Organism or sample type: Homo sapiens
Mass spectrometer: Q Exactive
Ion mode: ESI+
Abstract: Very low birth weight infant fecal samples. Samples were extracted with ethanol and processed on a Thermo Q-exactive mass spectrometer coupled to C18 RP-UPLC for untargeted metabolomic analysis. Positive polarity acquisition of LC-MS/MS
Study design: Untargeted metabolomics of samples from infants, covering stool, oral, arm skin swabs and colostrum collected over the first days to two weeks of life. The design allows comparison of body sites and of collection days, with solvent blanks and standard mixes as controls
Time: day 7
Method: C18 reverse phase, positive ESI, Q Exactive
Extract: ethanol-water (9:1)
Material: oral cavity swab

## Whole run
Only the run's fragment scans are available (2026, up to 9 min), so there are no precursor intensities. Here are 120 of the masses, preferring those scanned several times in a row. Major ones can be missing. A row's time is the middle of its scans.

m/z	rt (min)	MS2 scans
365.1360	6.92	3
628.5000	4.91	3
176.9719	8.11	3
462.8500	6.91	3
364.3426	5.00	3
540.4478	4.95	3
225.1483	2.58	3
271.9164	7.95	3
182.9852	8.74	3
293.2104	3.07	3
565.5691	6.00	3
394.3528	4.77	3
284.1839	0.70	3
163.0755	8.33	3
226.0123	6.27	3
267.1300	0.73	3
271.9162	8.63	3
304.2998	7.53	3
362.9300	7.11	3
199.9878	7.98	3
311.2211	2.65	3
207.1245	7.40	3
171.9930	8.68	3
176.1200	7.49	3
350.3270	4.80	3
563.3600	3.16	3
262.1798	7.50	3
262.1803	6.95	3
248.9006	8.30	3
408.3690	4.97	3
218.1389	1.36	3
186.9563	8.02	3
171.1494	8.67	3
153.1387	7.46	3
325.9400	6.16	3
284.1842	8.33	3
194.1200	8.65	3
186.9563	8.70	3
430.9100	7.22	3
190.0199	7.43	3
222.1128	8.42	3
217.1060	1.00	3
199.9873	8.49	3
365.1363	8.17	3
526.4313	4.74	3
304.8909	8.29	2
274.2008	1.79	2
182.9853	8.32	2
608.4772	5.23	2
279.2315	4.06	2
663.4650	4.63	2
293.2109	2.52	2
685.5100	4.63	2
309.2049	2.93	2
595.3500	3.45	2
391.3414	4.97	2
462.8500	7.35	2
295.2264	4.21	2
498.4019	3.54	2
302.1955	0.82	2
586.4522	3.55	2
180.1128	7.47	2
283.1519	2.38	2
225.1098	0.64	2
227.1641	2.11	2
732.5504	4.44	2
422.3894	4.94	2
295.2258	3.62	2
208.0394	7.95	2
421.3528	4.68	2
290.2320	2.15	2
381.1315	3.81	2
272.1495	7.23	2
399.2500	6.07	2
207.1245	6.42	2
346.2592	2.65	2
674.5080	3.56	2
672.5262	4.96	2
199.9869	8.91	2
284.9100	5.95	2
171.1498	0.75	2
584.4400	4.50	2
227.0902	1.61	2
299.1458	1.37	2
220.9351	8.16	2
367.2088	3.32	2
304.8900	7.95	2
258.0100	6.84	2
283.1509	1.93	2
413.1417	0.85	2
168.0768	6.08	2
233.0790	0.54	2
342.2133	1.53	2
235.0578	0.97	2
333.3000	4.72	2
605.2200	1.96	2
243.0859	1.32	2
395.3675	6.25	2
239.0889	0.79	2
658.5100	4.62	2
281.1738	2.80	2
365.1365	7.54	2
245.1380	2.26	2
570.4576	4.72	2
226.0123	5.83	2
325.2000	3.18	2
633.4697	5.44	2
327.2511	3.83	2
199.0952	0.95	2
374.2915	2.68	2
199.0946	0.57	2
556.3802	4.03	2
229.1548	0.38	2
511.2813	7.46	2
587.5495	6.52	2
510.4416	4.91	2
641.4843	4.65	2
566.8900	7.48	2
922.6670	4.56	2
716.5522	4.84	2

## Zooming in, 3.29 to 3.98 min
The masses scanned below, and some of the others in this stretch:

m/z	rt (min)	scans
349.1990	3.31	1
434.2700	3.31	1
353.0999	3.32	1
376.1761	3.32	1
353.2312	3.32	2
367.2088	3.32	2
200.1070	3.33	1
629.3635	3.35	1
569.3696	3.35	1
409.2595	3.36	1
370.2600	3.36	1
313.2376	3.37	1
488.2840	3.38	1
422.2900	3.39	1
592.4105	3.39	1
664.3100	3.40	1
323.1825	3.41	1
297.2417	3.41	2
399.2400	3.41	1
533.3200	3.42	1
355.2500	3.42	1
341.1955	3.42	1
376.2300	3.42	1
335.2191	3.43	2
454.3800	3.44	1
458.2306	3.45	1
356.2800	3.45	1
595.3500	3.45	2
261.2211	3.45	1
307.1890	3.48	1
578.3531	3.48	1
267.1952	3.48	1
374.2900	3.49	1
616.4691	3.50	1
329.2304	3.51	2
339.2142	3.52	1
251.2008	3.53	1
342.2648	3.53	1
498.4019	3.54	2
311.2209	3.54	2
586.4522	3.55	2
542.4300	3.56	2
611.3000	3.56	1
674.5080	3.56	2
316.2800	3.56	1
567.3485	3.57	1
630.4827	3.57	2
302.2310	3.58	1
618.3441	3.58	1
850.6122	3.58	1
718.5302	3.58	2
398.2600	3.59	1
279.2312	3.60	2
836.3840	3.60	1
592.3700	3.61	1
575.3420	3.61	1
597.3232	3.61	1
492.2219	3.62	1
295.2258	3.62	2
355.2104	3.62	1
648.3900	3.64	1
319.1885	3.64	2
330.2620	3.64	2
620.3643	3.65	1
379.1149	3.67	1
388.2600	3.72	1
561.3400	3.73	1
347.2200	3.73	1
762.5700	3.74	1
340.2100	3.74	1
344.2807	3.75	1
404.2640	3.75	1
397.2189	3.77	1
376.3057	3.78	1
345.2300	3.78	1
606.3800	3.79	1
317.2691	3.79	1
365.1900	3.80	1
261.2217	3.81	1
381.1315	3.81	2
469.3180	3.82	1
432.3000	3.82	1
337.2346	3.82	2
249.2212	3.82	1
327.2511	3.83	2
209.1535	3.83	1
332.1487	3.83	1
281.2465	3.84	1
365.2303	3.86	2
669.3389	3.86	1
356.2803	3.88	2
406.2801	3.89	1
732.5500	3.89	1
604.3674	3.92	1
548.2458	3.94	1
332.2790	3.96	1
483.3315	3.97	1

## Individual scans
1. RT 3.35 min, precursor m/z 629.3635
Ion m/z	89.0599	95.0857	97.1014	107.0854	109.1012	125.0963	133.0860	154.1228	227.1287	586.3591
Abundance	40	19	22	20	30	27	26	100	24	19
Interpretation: C31H53N2O11+; most likely C31H52N2O11 as [M+H]+. No structure assigned. A better scan would help confirm this.

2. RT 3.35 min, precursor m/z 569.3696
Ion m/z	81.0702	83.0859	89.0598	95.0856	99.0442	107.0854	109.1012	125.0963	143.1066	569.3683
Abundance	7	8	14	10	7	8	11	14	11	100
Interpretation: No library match. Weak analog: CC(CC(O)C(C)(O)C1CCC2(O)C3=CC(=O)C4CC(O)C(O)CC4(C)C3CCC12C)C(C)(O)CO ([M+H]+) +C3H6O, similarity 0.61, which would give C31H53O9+. Tentative formulas, best first: C31H53O9+ 0.34. Fragments with one fitting formula: 109.1012 C8H13+, 107.0854 C8H11+, 95.0856 C7H11+, 89.0598 C4H9O2+, 83.0859 C6H11+. Often a marker: 89.0598 (polyethylene glycol unit); isomers are possible.

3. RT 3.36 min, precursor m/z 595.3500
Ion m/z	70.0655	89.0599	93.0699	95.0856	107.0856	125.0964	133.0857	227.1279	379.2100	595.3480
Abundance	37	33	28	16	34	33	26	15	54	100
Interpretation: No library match. No formula scored well. Fragments with one fitting formula: 107.0856 C8H11+, 95.0856 C7H11+, 93.0699 C7H9+, 89.0599 C4H9O2+, 70.0655 C4H8N+. Often a marker: 89.0599 (polyethylene glycol unit), 70.0655 (proline immonium); isomers are possible.

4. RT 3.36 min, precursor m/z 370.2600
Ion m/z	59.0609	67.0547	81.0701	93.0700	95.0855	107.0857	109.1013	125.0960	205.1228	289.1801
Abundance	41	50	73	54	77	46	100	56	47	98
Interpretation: Best ion formula, uncertain: C20H36NO5+. A better scan would help confirm this.

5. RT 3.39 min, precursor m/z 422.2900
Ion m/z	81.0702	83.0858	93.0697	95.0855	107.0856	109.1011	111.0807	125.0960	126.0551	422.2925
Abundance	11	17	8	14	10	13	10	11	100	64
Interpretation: Best ion formula, uncertain: C24H40NO5+.

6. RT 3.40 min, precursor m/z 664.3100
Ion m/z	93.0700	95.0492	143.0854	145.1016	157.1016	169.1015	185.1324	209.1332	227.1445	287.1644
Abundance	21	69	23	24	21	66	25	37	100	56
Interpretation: Best ion formula, uncertain: C37H46NO10+. A better scan would help confirm this.

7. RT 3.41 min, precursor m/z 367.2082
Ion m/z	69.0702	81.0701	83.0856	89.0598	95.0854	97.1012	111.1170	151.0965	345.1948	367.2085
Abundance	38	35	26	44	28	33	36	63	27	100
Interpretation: Best ion formula, uncertain: C18H32NaO6+. This ion alone may not settle the call.

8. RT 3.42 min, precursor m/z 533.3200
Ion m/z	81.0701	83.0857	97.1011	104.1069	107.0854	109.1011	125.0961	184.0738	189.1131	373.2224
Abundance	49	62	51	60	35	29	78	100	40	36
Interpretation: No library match. No formula scored well. Fragments with one fitting formula: 107.0854 C8H11+, 104.1069 C5H14NO+, 97.1011 C7H13+, 83.0857 C6H11+, 81.0701 C6H9+. Often a marker: 104.1069 (choline); isomers are possible.

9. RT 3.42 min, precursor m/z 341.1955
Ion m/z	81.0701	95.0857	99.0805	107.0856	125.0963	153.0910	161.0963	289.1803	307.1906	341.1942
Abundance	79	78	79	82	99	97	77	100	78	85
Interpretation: Best ion formula, uncertain: C18H29O6+. A better scan would help confirm this.

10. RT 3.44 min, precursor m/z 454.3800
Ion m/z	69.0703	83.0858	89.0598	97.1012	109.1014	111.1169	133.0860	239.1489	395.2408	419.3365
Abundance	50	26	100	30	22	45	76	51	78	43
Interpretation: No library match. No formula scored well. Fragments with one fitting formula: 111.1169 C8H15+, 97.1012 C7H13+, 89.0598 C4H9O2+, 83.0858 C6H11+, 69.0703 C5H9+. Often a marker: 89.0598 (polyethylene glycol unit); isomers are possible.

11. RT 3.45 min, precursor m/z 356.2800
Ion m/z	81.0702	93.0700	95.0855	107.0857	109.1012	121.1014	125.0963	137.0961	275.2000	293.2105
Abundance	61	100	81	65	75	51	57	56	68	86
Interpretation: Best ion formula, uncertain: C20H38NO4+.

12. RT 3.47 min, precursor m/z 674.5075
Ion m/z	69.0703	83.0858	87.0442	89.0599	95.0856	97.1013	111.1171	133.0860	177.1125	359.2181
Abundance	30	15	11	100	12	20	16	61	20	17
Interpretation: [M+NH4]+ of C33H68O12; a weak lead is CCCCCCCCCCCOCCOCCOCCOCCOCCOCCOCCOCCOCCOCCOCCO or something close to it.

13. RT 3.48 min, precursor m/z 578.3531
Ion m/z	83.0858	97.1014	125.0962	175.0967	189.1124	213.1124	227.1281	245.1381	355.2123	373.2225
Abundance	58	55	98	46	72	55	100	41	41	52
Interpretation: Best ion formula, uncertain: C28H52NO11+.

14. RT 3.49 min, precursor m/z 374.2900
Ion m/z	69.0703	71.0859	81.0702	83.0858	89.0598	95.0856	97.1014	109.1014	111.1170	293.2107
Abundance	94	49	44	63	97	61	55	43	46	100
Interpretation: C20H40NO5+; most likely C20H36O5 as [M+NH4]+. No structure assigned.

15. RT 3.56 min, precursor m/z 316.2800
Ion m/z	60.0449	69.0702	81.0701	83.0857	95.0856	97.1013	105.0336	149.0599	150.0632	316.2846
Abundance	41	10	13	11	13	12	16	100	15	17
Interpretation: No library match. No formula scored well. Fragments with one fitting formula: 97.1013 C7H13+, 95.0856 C7H11+, 83.0857 C6H11+, 81.0701 C6H9+, 60.0449 C2H6NO+.

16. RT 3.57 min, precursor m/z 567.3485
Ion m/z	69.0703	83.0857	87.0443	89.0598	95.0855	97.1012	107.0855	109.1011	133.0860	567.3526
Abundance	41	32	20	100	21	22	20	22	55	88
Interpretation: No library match. Tentative formulas, best first: C26H51N2O11+ 0.11. Fragments with one fitting formula: 109.1011 C8H13+, 97.1012 C7H13+, 89.0598 C4H9O2+, 83.0857 C6H11+, 69.0703 C5H9+. Often a marker: 89.0598 (polyethylene glycol unit); isomers are possible.

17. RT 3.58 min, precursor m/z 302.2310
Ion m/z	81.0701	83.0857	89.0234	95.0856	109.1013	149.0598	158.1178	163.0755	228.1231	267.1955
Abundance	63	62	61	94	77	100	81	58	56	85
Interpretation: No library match. Tentative formulas, best first: C16H32NO4+ 0.36. Neutral losses: H2O + NH3 to 267.1955. Fragments with one fitting formula: 109.1013 C8H13+, 95.0856 C7H11+, 89.0234 C3H5O3+, 83.0857 C6H11+, 81.0701 C6H9+.

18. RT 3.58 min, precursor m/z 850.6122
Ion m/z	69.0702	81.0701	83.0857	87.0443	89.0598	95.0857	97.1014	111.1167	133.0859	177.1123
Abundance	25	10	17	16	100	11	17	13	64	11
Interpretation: [M+NH4]+ of C41H84O16; a weak lead is CCCCCCCCCCCOCCOCCOCCOCCOCCOCCOCCOCCOCCOCCOCCOCCOCCOCCOCCO or something close to it. Class: Organooxygen compounds.
Possible structures for C41H84O16 [M+NH4]+ (probability):
CCCCCCCCCCCOCCOCCOCCOCCOCCOCCOCCOCCOCCOCCOCCOCCOCCOCCOCCO (40%)
not listed (60%)

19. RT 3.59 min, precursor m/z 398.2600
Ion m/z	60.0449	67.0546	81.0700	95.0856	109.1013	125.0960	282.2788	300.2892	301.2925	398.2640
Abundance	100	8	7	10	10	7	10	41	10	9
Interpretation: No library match. No formula scored well. Fragments with one fitting formula: 109.1013 C8H13+, 95.0856 C7H11+, 81.0700 C6H9+, 67.0546 C5H7+, 60.0449 C2H6NO+.

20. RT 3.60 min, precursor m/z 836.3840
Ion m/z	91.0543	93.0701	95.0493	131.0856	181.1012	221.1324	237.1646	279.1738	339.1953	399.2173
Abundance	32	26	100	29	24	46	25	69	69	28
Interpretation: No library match. No formula scored well. Fragments with one fitting formula: 131.0856 C10H11+, 93.0701 C7H9+, 91.0543 C7H7+. Often a marker: 91.0543 (benzyl or tropylium); isomers are possible.

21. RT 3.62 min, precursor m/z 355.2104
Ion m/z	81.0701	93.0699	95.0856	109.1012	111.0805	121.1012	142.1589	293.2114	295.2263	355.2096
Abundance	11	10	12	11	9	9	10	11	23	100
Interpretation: Best ion formula, uncertain: C19H31O6+. This ion alone may not settle the call.

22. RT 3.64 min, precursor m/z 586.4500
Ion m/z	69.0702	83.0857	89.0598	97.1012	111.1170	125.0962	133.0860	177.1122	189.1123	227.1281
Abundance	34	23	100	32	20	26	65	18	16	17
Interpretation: C29H64NO10+; most likely C29H60O10 as [M+NH4]+. No structure assigned.
Possible structures for C29H60O10 [M+NH4]+ (probability):
CCCCCCCCCCCC(O)COCCOCCOCCOCCOCCOCCOCCOCCO (in silico) (11%)
CCCCCCCCCCCOCCOCCOCCOCCOCCOCCOCCOCCOCCO (5%)
not listed (84%)

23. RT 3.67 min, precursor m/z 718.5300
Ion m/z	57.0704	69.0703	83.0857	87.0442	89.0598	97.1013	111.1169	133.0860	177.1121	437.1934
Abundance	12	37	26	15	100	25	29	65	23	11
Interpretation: [M+NH4]+ of C35H72O13; a weak lead is CCCCCCCCCCCOCCOCCOCCOCCOCCOCCOCCOCCOCCOCCOCCOCCO or something close to it.
Possible structures for C35H72O13 [M+NH4]+ (probability):
CCCCCCCCCCCOCCOCCOCCOCCOCCOCCOCCOCCOCCOCCOCCOCCO (24%)
not listed (76%)

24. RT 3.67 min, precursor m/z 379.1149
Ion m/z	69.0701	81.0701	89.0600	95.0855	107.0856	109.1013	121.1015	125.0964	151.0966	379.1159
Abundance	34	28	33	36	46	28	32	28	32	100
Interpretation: C20H20NaO6+; most likely C20H20O6 as [M+Na]+. No structure assigned.
Possible structures for C20H20O6 [M+Na]+ (probability):
Pluviatilol, COc1cc(C2OCC3C(c4ccc5c(c4)OCO5)OCC23)ccc1O (14%)
not listed (86%)

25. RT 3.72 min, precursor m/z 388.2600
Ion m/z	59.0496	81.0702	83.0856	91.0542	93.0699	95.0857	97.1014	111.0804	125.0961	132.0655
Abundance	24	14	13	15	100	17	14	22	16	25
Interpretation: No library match. Tentative formulas, best first: C22H34N3O3+ 0.15; C20H39NO4P+ 0.12. Fragments with one fitting formula: 132.0655 C5H10NO3+, 95.0857 C7H11+, 93.0699 C7H9+, 91.0542 C7H7+, 59.0496 C3H7O+.

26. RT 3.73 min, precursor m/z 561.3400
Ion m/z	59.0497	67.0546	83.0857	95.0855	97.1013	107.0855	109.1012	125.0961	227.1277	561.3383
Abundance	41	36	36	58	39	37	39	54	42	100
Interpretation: Best ion formula, uncertain: C30H50NaO8+. The call may need more than this one scan.

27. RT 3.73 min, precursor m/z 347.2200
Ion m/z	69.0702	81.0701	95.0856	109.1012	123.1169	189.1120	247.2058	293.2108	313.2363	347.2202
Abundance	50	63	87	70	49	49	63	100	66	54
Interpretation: C19H32NaO4+; most likely C19H32O4 as [M+Na]+. No structure assigned. A better scan would help confirm this.

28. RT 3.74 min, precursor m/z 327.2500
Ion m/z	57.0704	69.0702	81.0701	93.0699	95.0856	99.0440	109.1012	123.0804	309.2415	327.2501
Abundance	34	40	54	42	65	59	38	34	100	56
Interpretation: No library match. Tentative formulas, best first: C17H36NaO4+ 0.17. Fragments with one fitting formula: 109.1012 C8H13+, 95.0856 C7H11+, 93.0699 C7H9+, 81.0701 C6H9+, 69.0702 C5H9+.

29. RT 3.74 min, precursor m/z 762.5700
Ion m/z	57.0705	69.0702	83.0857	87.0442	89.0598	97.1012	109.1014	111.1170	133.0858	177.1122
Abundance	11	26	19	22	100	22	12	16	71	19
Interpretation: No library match. No formula scored well. Fragments with one fitting formula: 97.1012 C7H13+, 89.0598 C4H9O2+, 87.0442 C4H7O2+, 83.0857 C6H11+, 69.0702 C5H9+. Often a marker: 89.0598 (polyethylene glycol unit); isomers are possible.

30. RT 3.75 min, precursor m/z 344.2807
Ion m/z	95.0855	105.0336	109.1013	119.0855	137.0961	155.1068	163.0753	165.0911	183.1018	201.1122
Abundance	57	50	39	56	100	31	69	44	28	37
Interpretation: Best ion formula, uncertain: C19H38NO4+.

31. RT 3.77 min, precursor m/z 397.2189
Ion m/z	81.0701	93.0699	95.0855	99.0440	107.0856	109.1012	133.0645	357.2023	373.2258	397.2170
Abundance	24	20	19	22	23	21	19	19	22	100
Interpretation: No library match. No formula scored well. Fragments with one fitting formula: 109.1012 C8H13+, 107.0856 C8H11+, 95.0855 C7H11+, 93.0699 C7H9+, 81.0701 C6H9+.

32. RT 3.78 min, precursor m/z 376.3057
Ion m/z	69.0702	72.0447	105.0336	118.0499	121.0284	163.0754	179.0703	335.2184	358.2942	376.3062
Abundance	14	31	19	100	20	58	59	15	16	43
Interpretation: C20H42NO5+; most likely C20H41NO5 as [M+H]+. No structure assigned.

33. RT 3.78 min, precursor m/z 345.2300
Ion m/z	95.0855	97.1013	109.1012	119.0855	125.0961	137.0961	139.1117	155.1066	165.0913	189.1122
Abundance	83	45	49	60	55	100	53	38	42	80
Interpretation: Best ion formula, uncertain: C18H33O6+.

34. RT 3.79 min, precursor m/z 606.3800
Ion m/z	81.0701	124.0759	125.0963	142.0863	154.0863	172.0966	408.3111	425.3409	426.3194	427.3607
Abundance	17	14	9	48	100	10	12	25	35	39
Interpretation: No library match. No formula scored well. Neutral losses: C6H12O6 to 426.3194. Fragments with one fitting formula: 81.0701 C6H9+.

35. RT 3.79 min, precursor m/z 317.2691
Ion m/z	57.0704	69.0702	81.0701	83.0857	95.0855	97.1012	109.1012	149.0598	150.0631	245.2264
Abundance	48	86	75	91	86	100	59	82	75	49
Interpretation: Likely 9,10-Dihydroxystearic acid, CCCCCCCCC(O)C(O)CCCCCCCC(=O)O or a close isomer (C18H36O4, [M+H]+).

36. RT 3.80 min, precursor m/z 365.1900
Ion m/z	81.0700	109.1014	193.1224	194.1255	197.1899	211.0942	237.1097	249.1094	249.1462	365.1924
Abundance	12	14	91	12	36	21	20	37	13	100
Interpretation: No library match. No formula scored well. Fragments with one fitting formula: 109.1014 C8H13+, 81.0700 C6H9+.

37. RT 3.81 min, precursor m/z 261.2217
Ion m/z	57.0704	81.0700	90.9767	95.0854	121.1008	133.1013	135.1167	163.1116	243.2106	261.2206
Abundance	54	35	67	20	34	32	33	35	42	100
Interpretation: The ion is C18H29O+.

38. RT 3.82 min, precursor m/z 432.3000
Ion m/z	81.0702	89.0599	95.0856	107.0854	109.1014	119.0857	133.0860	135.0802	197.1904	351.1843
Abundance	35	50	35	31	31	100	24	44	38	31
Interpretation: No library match. No formula scored well. Fragments with one fitting formula: 119.0857 C9H11+, 109.1014 C8H13+, 95.0856 C7H11+, 89.0599 C4H9O2+, 81.0702 C6H9+. Often a marker: 89.0599 (polyethylene glycol unit); isomers are possible.

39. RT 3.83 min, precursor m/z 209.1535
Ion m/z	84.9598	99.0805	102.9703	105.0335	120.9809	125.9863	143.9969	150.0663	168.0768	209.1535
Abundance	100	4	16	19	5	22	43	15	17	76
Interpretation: The ion is C13H21O2+. A better scan would help confirm this. Much of the strong signal is not assigned to this ion.

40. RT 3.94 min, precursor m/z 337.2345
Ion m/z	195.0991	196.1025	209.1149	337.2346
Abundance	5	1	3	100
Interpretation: C18H34NaO4+; most likely C18H34O4 as [M+Na]+. No structure assigned.
Possible structures for C18H34O4 [M+Na]+ (probability):
Dibutyl sebacate, CCCCOC(=O)CCCCCCCCC(=O)OCCCC (30%)
not listed (70%)

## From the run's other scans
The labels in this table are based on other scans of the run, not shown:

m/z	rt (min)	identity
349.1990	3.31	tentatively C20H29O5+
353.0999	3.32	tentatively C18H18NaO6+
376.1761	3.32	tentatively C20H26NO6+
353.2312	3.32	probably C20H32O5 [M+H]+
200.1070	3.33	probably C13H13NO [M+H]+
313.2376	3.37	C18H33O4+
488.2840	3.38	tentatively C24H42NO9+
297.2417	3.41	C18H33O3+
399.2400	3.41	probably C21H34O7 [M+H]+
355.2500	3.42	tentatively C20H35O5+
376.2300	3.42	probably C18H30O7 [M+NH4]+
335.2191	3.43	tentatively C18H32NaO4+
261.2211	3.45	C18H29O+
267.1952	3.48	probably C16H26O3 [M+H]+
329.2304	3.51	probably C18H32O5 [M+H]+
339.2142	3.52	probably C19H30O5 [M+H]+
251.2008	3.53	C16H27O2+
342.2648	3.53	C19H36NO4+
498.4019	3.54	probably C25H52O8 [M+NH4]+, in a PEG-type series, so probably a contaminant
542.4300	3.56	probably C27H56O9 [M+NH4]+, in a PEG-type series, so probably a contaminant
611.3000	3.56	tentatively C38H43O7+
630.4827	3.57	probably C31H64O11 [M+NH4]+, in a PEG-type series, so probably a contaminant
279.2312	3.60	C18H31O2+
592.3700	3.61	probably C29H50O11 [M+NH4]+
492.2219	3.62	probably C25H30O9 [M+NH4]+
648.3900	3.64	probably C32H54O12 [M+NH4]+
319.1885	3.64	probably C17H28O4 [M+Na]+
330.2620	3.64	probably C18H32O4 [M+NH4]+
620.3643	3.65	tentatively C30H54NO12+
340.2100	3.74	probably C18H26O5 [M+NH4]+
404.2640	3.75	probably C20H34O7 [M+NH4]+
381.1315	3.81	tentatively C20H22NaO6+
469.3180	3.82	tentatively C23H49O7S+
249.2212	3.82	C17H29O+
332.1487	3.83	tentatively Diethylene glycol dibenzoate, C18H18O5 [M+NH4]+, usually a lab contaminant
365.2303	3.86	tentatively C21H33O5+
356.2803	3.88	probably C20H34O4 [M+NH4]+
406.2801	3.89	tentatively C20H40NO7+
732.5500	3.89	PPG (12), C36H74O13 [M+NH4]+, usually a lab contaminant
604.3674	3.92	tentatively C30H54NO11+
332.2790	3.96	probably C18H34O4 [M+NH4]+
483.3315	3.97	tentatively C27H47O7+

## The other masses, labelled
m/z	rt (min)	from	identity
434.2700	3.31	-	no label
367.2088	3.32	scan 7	tentatively C18H32NaO6+
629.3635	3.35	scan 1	probably C31H52N2O11 [M+H]+
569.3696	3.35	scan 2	no label
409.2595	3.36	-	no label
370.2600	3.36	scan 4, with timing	probably [M+NH4]+ of the molecule that gives 353.2312 (C20H32O5)
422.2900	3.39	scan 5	tentatively C24H40NO5+
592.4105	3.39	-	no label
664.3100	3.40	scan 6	tentatively C37H46NO10+
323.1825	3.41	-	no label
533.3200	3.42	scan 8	no label
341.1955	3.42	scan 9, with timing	probably [M+H-H2O]+ of the molecule that gives 376.2300 (C18H30O7)
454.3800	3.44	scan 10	no label
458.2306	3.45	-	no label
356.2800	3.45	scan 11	tentatively C20H38NO4+
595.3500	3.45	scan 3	no label
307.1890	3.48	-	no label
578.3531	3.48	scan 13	tentatively C28H52NO11+
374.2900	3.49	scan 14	probably C20H36O5 [M+NH4]+
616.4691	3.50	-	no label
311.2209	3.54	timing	probably [M+H-H2O]+ of the molecule that gives 329.2304 (C18H32O5)
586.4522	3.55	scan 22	probably C29H60O10 [M+NH4]+, in a PEG-type series, so probably a contaminant
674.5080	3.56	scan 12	tentatively CCCCCCCCCCCOCCOCCOCCOCCOCCOCCOCCOCCOCCOCCOCCO or an isomer, C33H68O12 [M+NH4]+, usually a lab contaminant
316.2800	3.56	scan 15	no label
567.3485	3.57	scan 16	no label
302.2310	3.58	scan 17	no label
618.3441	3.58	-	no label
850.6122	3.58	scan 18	tentatively CCCCCCCCCCCOCCOCCOCCOCCOCCOCCOCCOCCOCCOCCOCCOCCOCCOCCOCCO or an isomer, C41H84O16 [M+NH4]+, usually a lab contaminant
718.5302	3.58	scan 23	tentatively CCCCCCCCCCCOCCOCCOCCOCCOCCOCCOCCOCCOCCOCCOCCOCCO or an isomer, C35H72O13 [M+NH4]+, usually a lab contaminant
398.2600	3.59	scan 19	no label
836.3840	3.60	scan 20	no label
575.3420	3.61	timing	probably [M+H]+ of the molecule that gives 592.3700 (C29H50O11)
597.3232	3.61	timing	probably [M+Na]+ of the molecule that gives 592.3700 (C29H50O11)
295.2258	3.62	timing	probably [M+H-H2O]+ of the molecule that gives 330.2620 (C18H32O4)
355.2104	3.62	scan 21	tentatively C19H31O6+
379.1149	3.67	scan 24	probably C20H20O6 [M+Na]+
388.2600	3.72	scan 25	no label
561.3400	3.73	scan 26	tentatively C30H50NaO8+
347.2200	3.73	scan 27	probably C19H32O4 [M+Na]+
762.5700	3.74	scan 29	no label
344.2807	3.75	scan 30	tentatively C19H38NO4+
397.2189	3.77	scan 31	no label
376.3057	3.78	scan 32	probably C20H41NO5 [M+H]+
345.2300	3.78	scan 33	tentatively C18H33O6+
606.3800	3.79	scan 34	no label
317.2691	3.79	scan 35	likely 9,10-Dihydroxystearic acid or an isomer, C18H36O4 [M+H]+
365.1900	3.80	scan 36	no label
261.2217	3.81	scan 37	C18H29O+
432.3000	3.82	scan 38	no label
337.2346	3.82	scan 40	probably C18H34O4 [M+Na]+
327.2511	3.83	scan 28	no label
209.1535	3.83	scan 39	probably C13H21O2+ (the spectrum may be mixed)
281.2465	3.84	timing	probably [M+H-2H2O]+ of the molecule that gives 317.2691 (likely 9,10-Dihydroxystearic acid or an isomer)
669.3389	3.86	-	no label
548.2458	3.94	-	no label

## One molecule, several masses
- At 3.32 min, 2 masses probably come from one molecule, C20H32O5: 353.2312 [M+H]+ and 370.2600 [M+NH4]+.
- At 3.42 min, 2 masses probably come from one molecule, C18H30O7: 376.2300 [M+NH4]+ and 341.1955 [M+H-H2O]+.
- At 3.51 min, 2 masses probably come from one molecule, C18H32O5: 329.2304 [M+H]+ and 311.2209 [M+H-H2O]+.
- At 3.61 min, 3 masses probably come from one molecule, C29H50O11: 592.3700 [M+NH4]+, 575.3420 [M+H]+ and 597.3232 [M+Na]+.
- At 3.64 min, 2 masses probably come from one molecule, C18H32O4: 330.2620 [M+NH4]+ and 295.2258 [M+H-H2O]+.
- At 3.79 min, 2 masses probably come from one molecule, likely 9,10-Dihydroxystearic acid or an isomer (C18H36O4): 317.2691 [M+H]+ and 281.2465 [M+H-2H2O]+.